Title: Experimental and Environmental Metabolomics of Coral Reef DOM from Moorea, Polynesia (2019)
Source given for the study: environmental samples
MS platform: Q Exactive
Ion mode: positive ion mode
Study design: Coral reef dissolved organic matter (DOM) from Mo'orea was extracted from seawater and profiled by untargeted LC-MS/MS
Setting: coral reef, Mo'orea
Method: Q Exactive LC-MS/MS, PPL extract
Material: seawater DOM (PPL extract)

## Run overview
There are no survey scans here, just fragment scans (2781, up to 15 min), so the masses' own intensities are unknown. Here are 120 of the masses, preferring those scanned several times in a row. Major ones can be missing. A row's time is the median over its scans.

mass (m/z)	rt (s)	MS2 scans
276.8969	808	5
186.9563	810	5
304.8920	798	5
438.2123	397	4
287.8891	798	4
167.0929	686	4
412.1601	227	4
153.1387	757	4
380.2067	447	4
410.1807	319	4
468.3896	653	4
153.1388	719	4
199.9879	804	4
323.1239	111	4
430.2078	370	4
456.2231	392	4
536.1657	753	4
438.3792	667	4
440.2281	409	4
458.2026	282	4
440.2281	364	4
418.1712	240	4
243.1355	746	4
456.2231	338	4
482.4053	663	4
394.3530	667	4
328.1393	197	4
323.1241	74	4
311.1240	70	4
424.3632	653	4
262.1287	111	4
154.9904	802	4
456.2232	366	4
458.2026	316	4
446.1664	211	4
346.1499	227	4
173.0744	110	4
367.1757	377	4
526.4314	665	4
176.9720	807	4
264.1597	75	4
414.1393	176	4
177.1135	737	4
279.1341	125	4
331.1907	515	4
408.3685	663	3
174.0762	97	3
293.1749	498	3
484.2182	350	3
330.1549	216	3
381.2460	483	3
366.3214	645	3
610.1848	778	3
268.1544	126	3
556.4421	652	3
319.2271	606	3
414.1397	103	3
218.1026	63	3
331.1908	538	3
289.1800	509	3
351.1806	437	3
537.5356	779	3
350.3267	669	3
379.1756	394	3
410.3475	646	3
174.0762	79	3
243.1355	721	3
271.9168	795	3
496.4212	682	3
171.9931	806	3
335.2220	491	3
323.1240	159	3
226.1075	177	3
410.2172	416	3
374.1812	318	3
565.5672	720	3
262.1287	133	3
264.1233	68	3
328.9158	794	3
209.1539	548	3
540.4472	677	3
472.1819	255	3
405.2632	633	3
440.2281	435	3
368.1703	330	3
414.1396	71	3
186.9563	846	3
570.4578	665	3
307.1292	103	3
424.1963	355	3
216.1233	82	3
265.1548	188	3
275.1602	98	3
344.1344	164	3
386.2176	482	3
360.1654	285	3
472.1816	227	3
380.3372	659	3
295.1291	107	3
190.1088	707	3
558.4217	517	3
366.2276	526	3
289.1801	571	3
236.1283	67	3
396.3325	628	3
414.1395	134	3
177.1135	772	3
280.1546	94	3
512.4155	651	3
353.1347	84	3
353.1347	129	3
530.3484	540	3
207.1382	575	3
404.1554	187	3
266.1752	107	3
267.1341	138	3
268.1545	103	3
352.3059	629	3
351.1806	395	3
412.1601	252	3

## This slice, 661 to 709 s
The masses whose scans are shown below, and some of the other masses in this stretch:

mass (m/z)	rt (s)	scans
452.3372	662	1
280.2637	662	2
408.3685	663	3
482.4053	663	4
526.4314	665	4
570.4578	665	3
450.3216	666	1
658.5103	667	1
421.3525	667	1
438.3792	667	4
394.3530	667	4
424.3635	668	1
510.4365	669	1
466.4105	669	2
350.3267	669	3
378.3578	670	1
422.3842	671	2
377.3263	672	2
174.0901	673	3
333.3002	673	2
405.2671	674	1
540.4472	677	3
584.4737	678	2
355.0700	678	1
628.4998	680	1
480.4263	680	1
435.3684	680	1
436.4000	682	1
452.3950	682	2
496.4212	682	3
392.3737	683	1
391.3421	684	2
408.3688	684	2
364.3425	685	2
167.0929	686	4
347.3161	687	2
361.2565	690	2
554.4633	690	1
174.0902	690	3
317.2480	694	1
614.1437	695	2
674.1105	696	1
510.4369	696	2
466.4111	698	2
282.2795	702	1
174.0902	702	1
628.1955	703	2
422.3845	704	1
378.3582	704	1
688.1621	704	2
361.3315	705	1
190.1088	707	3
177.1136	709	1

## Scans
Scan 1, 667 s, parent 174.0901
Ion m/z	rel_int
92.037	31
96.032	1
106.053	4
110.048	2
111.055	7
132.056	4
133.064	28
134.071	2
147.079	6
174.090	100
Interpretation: Losses from the precursor: HCN to 147.079. Small ions: 134.071 C7H8N3+, 132.056 C7H6N3+. No formula scored well. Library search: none.

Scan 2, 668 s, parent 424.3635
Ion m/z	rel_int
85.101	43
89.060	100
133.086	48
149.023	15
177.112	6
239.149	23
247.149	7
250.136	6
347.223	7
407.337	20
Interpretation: Likely Laureth-5, CCCCCCCCCCCCOCCOCCOCCOCCOCCO or a close isomer (C22H46O6, [M+NH4]+). Likely class: Organooxygen compounds.
Fragment ions:
- 407.337 C22H47O6+ loss of NH3
- 239.149 C10H23O6+
- 85.101 C6H13+

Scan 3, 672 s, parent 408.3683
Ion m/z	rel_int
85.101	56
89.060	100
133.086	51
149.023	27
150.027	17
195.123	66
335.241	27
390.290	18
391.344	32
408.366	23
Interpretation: Tentatively 2-[2-[2-(2-tetradecoxyethoxy)ethoxy]ethoxy]ethanol, CCCCCCCCCCCCCCOCCOCCOCCOCCO or a related isomer (C22H46O5, [M+NH4]+). Likely class: Organooxygen compounds.
Fragment ions:
- 408.366 precursor
- 195.123 C8H19O5+
- 85.101 C6H13+

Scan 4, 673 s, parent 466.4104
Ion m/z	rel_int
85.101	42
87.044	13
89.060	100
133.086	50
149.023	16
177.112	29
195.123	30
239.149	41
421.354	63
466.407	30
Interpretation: Tentatively CCCCCCCCCCCCCCCOCCOCCOCCOCCOCCO or a related isomer (C25H52O6, [M+NH4]+). Likely class: Organooxygen compounds.
Fragment ions:
- 466.407 precursor
- 421.354 C23H49O6+ loss of C2H7N
- 239.149 C10H23O6+
- 195.123 C8H19O5+
- 87.044 C4H7O2+
- 85.101 C6H13+
Structure candidates for C25H52O6 [M+NH4]+, most likely first:
- 0.22 CCCCCCCCCCCCCCCOCCOCCOCCOCCOCCO
- 0.78 none of these

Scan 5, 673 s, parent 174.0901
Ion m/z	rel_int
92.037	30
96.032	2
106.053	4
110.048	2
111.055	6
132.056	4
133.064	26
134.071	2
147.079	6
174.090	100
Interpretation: Losses from the precursor: HCN to 147.079. Small ions: 134.071 C7H8N3+, 132.056 C7H6N3+. No formula scored well. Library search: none.

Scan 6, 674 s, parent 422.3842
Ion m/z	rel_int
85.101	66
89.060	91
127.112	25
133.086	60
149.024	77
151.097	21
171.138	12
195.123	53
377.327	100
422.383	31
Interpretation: Tentative composition C23H52NO5+.
Fragment ions:
- 422.383 precursor
- 377.327 C21H45O5+ loss of C2H7N
- 195.123 C8H19O5+
- 171.138 C10H19O2+
- 151.097 C6H15O4+
- 127.112 C8H15O+
- 85.101 C6H13+
Structure candidates for C23H48O5 [M+NH4]+, most likely first:
- 0.34 2-[2-[2-(2-pentadecoxyethoxy)ethoxy]ethoxy]ethanol, CCCCCCCCCCCCCCCOCCOCCOCCOCCO
- 0.66 none of these

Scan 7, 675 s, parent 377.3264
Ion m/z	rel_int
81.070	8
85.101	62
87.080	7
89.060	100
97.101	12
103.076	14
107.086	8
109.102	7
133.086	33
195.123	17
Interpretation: Tentatively 2-[2-[2-(2-tridecoxyethoxy)ethoxy]ethoxy]ethanol, CCCCCCCCCCCCCOCCOCCOCCOCCO or a related isomer (C21H44O5, [M+H]+). Likely class: Organooxygen compounds.
Fragment ions:
- 195.123 C8H19O5+
- 109.102 C8H13+
- 107.086 C8H11+
- 103.076 C5H11O2+
- 97.101 C7H13+
- 87.080 C5H11O+
- 85.101 C6H13+
- 81.070 C6H9+

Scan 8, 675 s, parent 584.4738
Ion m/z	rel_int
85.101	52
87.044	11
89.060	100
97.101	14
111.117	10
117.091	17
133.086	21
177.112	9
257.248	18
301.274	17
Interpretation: Tentatively CCCCCCCCOCCOCCOCCOCCOCCOCCOCCOCCOCCCCCC or a related isomer (C30H62O9, [M+NH4]+). Likely class: Organooxygen compounds.
Fragment ions:
- 301.274 C18H37O3+
- 257.248 C16H33O2+
- 177.112 C8H17O4+
- 117.091 C6H13O2+
- 111.117 C8H15+
- 97.101 C7H13+
- 89.060 C4H9O2+
- 87.044 C4H7O2+
- 85.101 C6H13+

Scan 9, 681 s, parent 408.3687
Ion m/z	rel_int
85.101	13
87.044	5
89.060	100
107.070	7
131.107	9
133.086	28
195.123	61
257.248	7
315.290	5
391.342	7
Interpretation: Tentatively 2-[2-[2-(2-tetradecoxyethoxy)ethoxy]ethoxy]ethanol, CCCCCCCCCCCCCCOCCOCCOCCOCCO or a related isomer (C22H46O5, [M+NH4]+). Likely class: Organooxygen compounds.
Fragment ions:
- 391.342 C22H47O5+ loss of NH3
- 315.290 C19H39O3+
- 195.123 C8H19O5+
- 131.107 C7H15O2+
- 107.070 C4H11O3+
- 87.044 C4H7O2+
- 85.101 C6H13+

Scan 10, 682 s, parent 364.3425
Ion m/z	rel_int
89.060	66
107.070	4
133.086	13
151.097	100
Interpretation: Tentatively 2-[2-(2-tetradecoxyethoxy)ethoxy]ethanol, CCCCCCCCCCCCCCOCCOCCOCCO or a related isomer (C20H42O4, [M+NH4]+). Likely class: Organooxygen compounds.
Fragment ions:
- 151.097 C6H15O4+
- 107.070 C4H11O3+

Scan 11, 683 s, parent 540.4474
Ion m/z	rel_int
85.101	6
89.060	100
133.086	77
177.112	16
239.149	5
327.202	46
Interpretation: Tentatively CCCCCCCCCCCCCCOCCOCCOCCOCCOCCOCCOCCO or a related isomer (C28H58O8, [M+NH4]+). Likely class: Organooxygen compounds.
Fragment ions:
- 327.202 C14H31O8+
- 239.149 C10H23O6+
- 85.101 C6H13+

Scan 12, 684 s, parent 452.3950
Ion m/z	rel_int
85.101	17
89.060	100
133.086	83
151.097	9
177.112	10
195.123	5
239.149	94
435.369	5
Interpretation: Likely CCCCCCCCCCCCCCOCCOCCOCCOCCOCCO or a close isomer (C24H50O6, [M+NH4]+). Likely class: Organooxygen compounds.
Fragment ions:
- 435.369 C24H51O6+ loss of NH3
- 239.149 C10H23O6+
- 195.123 C8H19O5+
- 151.097 C6H15O4+
- 85.101 C6H13+

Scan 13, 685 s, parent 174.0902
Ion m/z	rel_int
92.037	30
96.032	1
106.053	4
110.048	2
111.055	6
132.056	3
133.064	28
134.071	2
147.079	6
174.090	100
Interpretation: Losses from the precursor: HCN to 147.079. Small ions: 134.071 C7H8N3+, 132.056 C7H6N3+. No formula scored well. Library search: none.

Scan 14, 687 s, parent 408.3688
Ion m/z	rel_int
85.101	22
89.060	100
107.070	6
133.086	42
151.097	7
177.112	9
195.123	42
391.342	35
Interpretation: Tentatively 2-[2-[2-(2-tetradecoxyethoxy)ethoxy]ethoxy]ethanol, CCCCCCCCCCCCCCOCCOCCOCCOCCO or a related isomer (C22H46O5, [M+NH4]+). Likely class: Organooxygen compounds.
Fragment ions:
- 391.342 C22H47O5+ loss of NH3
- 195.123 C8H19O5+
- 151.097 C6H15O4+
- 107.070 C4H11O3+
- 85.101 C6H13+

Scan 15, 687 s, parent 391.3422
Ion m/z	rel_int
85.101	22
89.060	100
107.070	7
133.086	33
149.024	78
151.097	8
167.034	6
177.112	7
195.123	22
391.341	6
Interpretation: Appears at about the same time as scan 9, and together they fit one molecule, C22H46O5, as [M+NH4]+ there and [M+H]+ here. Likely 2-[2-[2-(2-tetradecoxyethoxy)ethoxy]ethoxy]ethanol, CCCCCCCCCCCCCCOCCOCCOCCOCCO or a close isomer (C22H46O5, [M+H]+). Likely class: Organooxygen compounds.
Fragment ions:
- 391.341 precursor
- 195.123 C8H19O5+
- 151.097 C6H15O4+
- 107.070 C4H11O3+
- 85.101 C6H13+

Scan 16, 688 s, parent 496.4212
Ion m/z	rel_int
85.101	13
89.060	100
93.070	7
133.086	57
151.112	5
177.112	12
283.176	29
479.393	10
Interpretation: Ion C26H58NO7+, likely [M+NH4]+ of C26H54O7; structure open.
Fragment ions:
- 283.176 C12H27O7+
- 151.112 C10H15O+
- 93.070 C7H9+
- 85.101 C6H13+

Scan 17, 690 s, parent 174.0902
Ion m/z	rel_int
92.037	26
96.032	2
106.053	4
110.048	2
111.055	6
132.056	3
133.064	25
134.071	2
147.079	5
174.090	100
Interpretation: Losses from the precursor: HCN to 147.079. Small ions: 134.071 C7H8N3+, 132.056 C7H6N3+. No formula scored well. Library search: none.

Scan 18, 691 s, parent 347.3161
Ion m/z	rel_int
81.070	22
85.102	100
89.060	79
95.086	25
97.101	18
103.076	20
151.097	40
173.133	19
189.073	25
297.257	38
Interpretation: Appears at about the same time as scan 10, and together they fit one molecule, C20H42O4, as [M+NH4]+ there and [M+H]+ here. The ion is then C20H43O4+.
Fragment ions:
- 151.097 C6H15O4+
- 103.076 C5H11O2+
- 97.101 C7H13+
- 95.086 C7H11+
- 85.102 C6H13+
- 81.070 C6H9+
Structure candidates for C20H42O4 [M+H]+, most likely first:
- 0.08 2-[2-(2-tetradecoxyethoxy)ethoxy]ethanol, CCCCCCCCCCCCCCOCCOCCOCCO
- 0.04 icosane-1,2,3,4-tetrol, CCCCCCCCCCCCCCCCC(O)C(O)C(O)CO
- 0.03 4-propyl-4-propylperoxyperoxytetradecane, CCCCCCCCCCC(CCC)(CCC)OOOOCCC
- 0.85 none of these

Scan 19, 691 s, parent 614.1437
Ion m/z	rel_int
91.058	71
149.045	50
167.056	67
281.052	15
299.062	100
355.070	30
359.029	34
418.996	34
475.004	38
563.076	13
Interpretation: Small ions: 149.045 C5H9O5+. No formula scored well. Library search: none.

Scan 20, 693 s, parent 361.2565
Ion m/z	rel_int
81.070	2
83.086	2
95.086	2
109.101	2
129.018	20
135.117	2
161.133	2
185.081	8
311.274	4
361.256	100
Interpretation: Small ions: 161.133 C12H17+, 135.117 C10H15+, 129.018 C5H5O4+, 109.101 C8H13+, 95.086 C7H11+, 83.086 C6H11+, 81.070 C6H9+. No formula scored well. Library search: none.

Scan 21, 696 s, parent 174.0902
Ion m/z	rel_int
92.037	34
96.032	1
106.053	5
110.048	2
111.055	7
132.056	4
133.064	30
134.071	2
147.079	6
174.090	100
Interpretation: Losses from the precursor: HCN to 147.079. Small ions: 134.071 C7H8N3+, 132.056 C7H6N3+. No formula scored well. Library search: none.

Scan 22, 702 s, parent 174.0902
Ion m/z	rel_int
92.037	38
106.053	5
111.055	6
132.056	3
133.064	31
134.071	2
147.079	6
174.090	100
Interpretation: Losses from the precursor: HCN to 147.079. Small ions: 134.071 C7H8N3+, 132.056 C7H6N3+. No formula scored well. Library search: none.

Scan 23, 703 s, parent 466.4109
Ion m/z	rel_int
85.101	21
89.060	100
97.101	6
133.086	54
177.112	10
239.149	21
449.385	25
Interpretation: Tentatively CCCCCCCCCCCCCCCOCCOCCOCCOCCOCCO or a related isomer (C25H52O6, [M+NH4]+). Likely class: Organooxygen compounds.
Fragment ions:
- 449.385 C25H53O6+ loss of NH3
- 239.149 C10H23O6+
- 97.101 C7H13+
- 85.101 C6H13+

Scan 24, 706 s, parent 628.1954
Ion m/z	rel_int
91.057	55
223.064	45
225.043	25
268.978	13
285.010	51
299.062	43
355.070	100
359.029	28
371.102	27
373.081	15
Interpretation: Likely siloxane background ion.

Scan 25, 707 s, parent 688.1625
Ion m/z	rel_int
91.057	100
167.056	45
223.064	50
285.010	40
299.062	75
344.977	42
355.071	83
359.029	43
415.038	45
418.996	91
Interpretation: Likely siloxane background ion.

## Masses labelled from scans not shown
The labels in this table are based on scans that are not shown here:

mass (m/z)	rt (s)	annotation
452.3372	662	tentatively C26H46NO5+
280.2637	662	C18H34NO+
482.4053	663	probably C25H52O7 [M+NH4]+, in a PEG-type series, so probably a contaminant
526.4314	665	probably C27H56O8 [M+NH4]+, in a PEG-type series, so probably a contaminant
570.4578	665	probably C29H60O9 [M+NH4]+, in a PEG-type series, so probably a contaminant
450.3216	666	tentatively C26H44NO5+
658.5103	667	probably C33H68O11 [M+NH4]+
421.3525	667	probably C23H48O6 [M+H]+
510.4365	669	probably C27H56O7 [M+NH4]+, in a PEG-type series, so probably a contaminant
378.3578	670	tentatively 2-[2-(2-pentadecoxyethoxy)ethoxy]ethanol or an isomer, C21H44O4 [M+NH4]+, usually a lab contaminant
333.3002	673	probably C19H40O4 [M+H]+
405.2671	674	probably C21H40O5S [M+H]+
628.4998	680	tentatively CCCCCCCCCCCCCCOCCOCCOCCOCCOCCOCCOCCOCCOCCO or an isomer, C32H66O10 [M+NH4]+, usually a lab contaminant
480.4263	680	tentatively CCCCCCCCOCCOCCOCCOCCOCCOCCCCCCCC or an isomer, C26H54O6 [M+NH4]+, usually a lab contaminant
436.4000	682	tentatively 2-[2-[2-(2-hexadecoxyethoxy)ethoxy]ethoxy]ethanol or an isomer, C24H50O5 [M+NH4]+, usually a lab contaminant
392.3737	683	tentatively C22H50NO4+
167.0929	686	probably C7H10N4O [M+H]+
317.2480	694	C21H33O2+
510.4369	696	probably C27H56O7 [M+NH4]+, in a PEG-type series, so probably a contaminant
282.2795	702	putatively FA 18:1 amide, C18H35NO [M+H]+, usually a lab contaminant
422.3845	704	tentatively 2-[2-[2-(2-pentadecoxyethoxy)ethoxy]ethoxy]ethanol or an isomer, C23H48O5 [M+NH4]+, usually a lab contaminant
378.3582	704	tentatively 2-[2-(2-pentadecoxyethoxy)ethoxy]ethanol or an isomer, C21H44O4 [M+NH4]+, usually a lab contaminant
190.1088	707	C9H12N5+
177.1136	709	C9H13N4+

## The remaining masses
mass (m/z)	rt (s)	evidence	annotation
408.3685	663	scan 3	tentatively 2-[2-[2-(2-tetradecoxyethoxy)ethoxy]ethoxy]ethanol or an isomer, C22H46O5 [M+NH4]+, usually a lab contaminant
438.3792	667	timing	probably [M+NH4]+ of the molecule that gives 421.3525 (C23H48O6)
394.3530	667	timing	probably [M+NH4]+ of the molecule that gives 377.3263 (C21H44O5), usually a lab contaminant
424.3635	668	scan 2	likely Laureth-5 or an isomer, C22H46O6 [M+NH4]+, usually a lab contaminant
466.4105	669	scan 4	tentatively CCCCCCCCCCCCCCCOCCOCCOCCOCCOCCO or an isomer, C25H52O6 [M+NH4]+, usually a lab contaminant
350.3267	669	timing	probably [M+NH4]+ of the molecule that gives 333.3002 (C19H40O4)
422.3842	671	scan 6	tentatively C23H52NO5+, in a PEG-type series, so probably a contaminant
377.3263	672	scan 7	tentatively 2-[2-[2-(2-tridecoxyethoxy)ethoxy]ethoxy]ethanol or an isomer, C21H44O5 [M+H]+, usually a lab contaminant
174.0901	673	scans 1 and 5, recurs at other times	unlabelled (perhaps background, or a peak's tail)
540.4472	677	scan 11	tentatively CCCCCCCCCCCCCCOCCOCCOCCOCCOCCOCCOCCO or an isomer, C28H58O8 [M+NH4]+, usually a lab contaminant
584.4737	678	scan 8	tentatively CCCCCCCCOCCOCCOCCOCCOCCOCCOCCOCCOCCCCCC or an isomer, C30H62O9 [M+NH4]+, usually a lab contaminant
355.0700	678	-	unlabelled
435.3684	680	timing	probably [M+H]+ of the molecule that gives 452.3950 (likely CCCCCCCCCCCCCCOCCOCCOCCOCCOCCO or an isomer), usually a lab contaminant
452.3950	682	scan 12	likely CCCCCCCCCCCCCCOCCOCCOCCOCCOCCO or an isomer, C24H50O6 [M+NH4]+, usually a lab contaminant
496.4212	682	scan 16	probably C26H54O7 [M+NH4]+, in a PEG-type series, so probably a contaminant
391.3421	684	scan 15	likely 2-[2-[2-(2-tetradecoxyethoxy)ethoxy]ethoxy]ethanol or an isomer, C22H46O5 [M+H]+, usually a lab contaminant
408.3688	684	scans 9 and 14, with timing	probably [M+NH4]+ of the molecule that gives 391.3421 (C22H46O5), usually a lab contaminant
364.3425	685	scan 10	tentatively 2-[2-(2-tetradecoxyethoxy)ethoxy]ethanol or an isomer, C20H42O4 [M+NH4]+, usually a lab contaminant
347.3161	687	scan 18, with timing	probably [M+H]+ of the molecule that gives 364.3425 (tentatively 2-[2-(2-tetradecoxyethoxy)ethoxy]ethanol or an isomer), usually a lab contaminant
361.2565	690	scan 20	unlabelled
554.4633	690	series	likely a PEG-type polymer or detergent, in a series 44.026 Da apart in neutral mass
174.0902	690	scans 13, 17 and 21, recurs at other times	unlabelled (perhaps background, or a peak's tail)
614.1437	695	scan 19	unlabelled
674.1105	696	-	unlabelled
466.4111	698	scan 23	tentatively CCCCCCCCCCCCCCCOCCOCCOCCOCCOCCO or an isomer, C25H52O6 [M+NH4]+, usually a lab contaminant
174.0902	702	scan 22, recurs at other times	unlabelled (perhaps background, or a peak's tail)
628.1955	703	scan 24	probably a siloxane background ion
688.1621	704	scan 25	probably a siloxane background ion
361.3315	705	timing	probably [M+H]+ of the molecule that gives 378.3582 (tentatively 2-[2-(2-pentadecoxyethoxy)ethoxy]ethanol or an isomer), usually a lab contaminant

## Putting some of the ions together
- At 667 s, 2 masses probably come from one molecule, C23H48O6: 421.3525 [M+H]+ and 438.3792 [M+NH4]+.
- At 672 s, 2 masses probably come from one molecule, tentatively 2-[2-[2-(2-tridecoxyethoxy)ethoxy]ethoxy]ethanol or an isomer (C21H44O5), usually a lab contaminant: 377.3263 [M+H]+ and 394.3530 [M+NH4]+.
- At 673 s, 2 masses probably come from one molecule, C19H40O4: 333.3002 [M+H]+ and 350.3267 [M+NH4]+.
- At 682 s, 2 masses probably come from one molecule, likely CCCCCCCCCCCCCCOCCOCCOCCOCCOCCO or an isomer (C24H50O6), usually a lab contaminant: 452.3950 [M+NH4]+ and 435.3684 [M+H]+.
- At 684 s, 2 masses probably come from one molecule, likely 2-[2-[2-(2-tetradecoxyethoxy)ethoxy]ethoxy]ethanol or an isomer (C22H46O5), usually a lab contaminant: 391.3421 [M+H]+ and 408.3688 [M+NH4]+.
- At 685 s, 2 masses probably come from one molecule, tentatively 2-[2-(2-tetradecoxyethoxy)ethoxy]ethanol or an isomer (C20H42O4), usually a lab contaminant: 364.3425 [M+NH4]+ and 347.3161 [M+H]+.
- At 704 s, 2 masses probably come from one molecule, tentatively 2-[2-(2-pentadecoxyethoxy)ethoxy]ethanol or an isomer (C21H44O4), usually a lab contaminant: 378.3582 [M+NH4]+ and 361.3315 [M+H]+.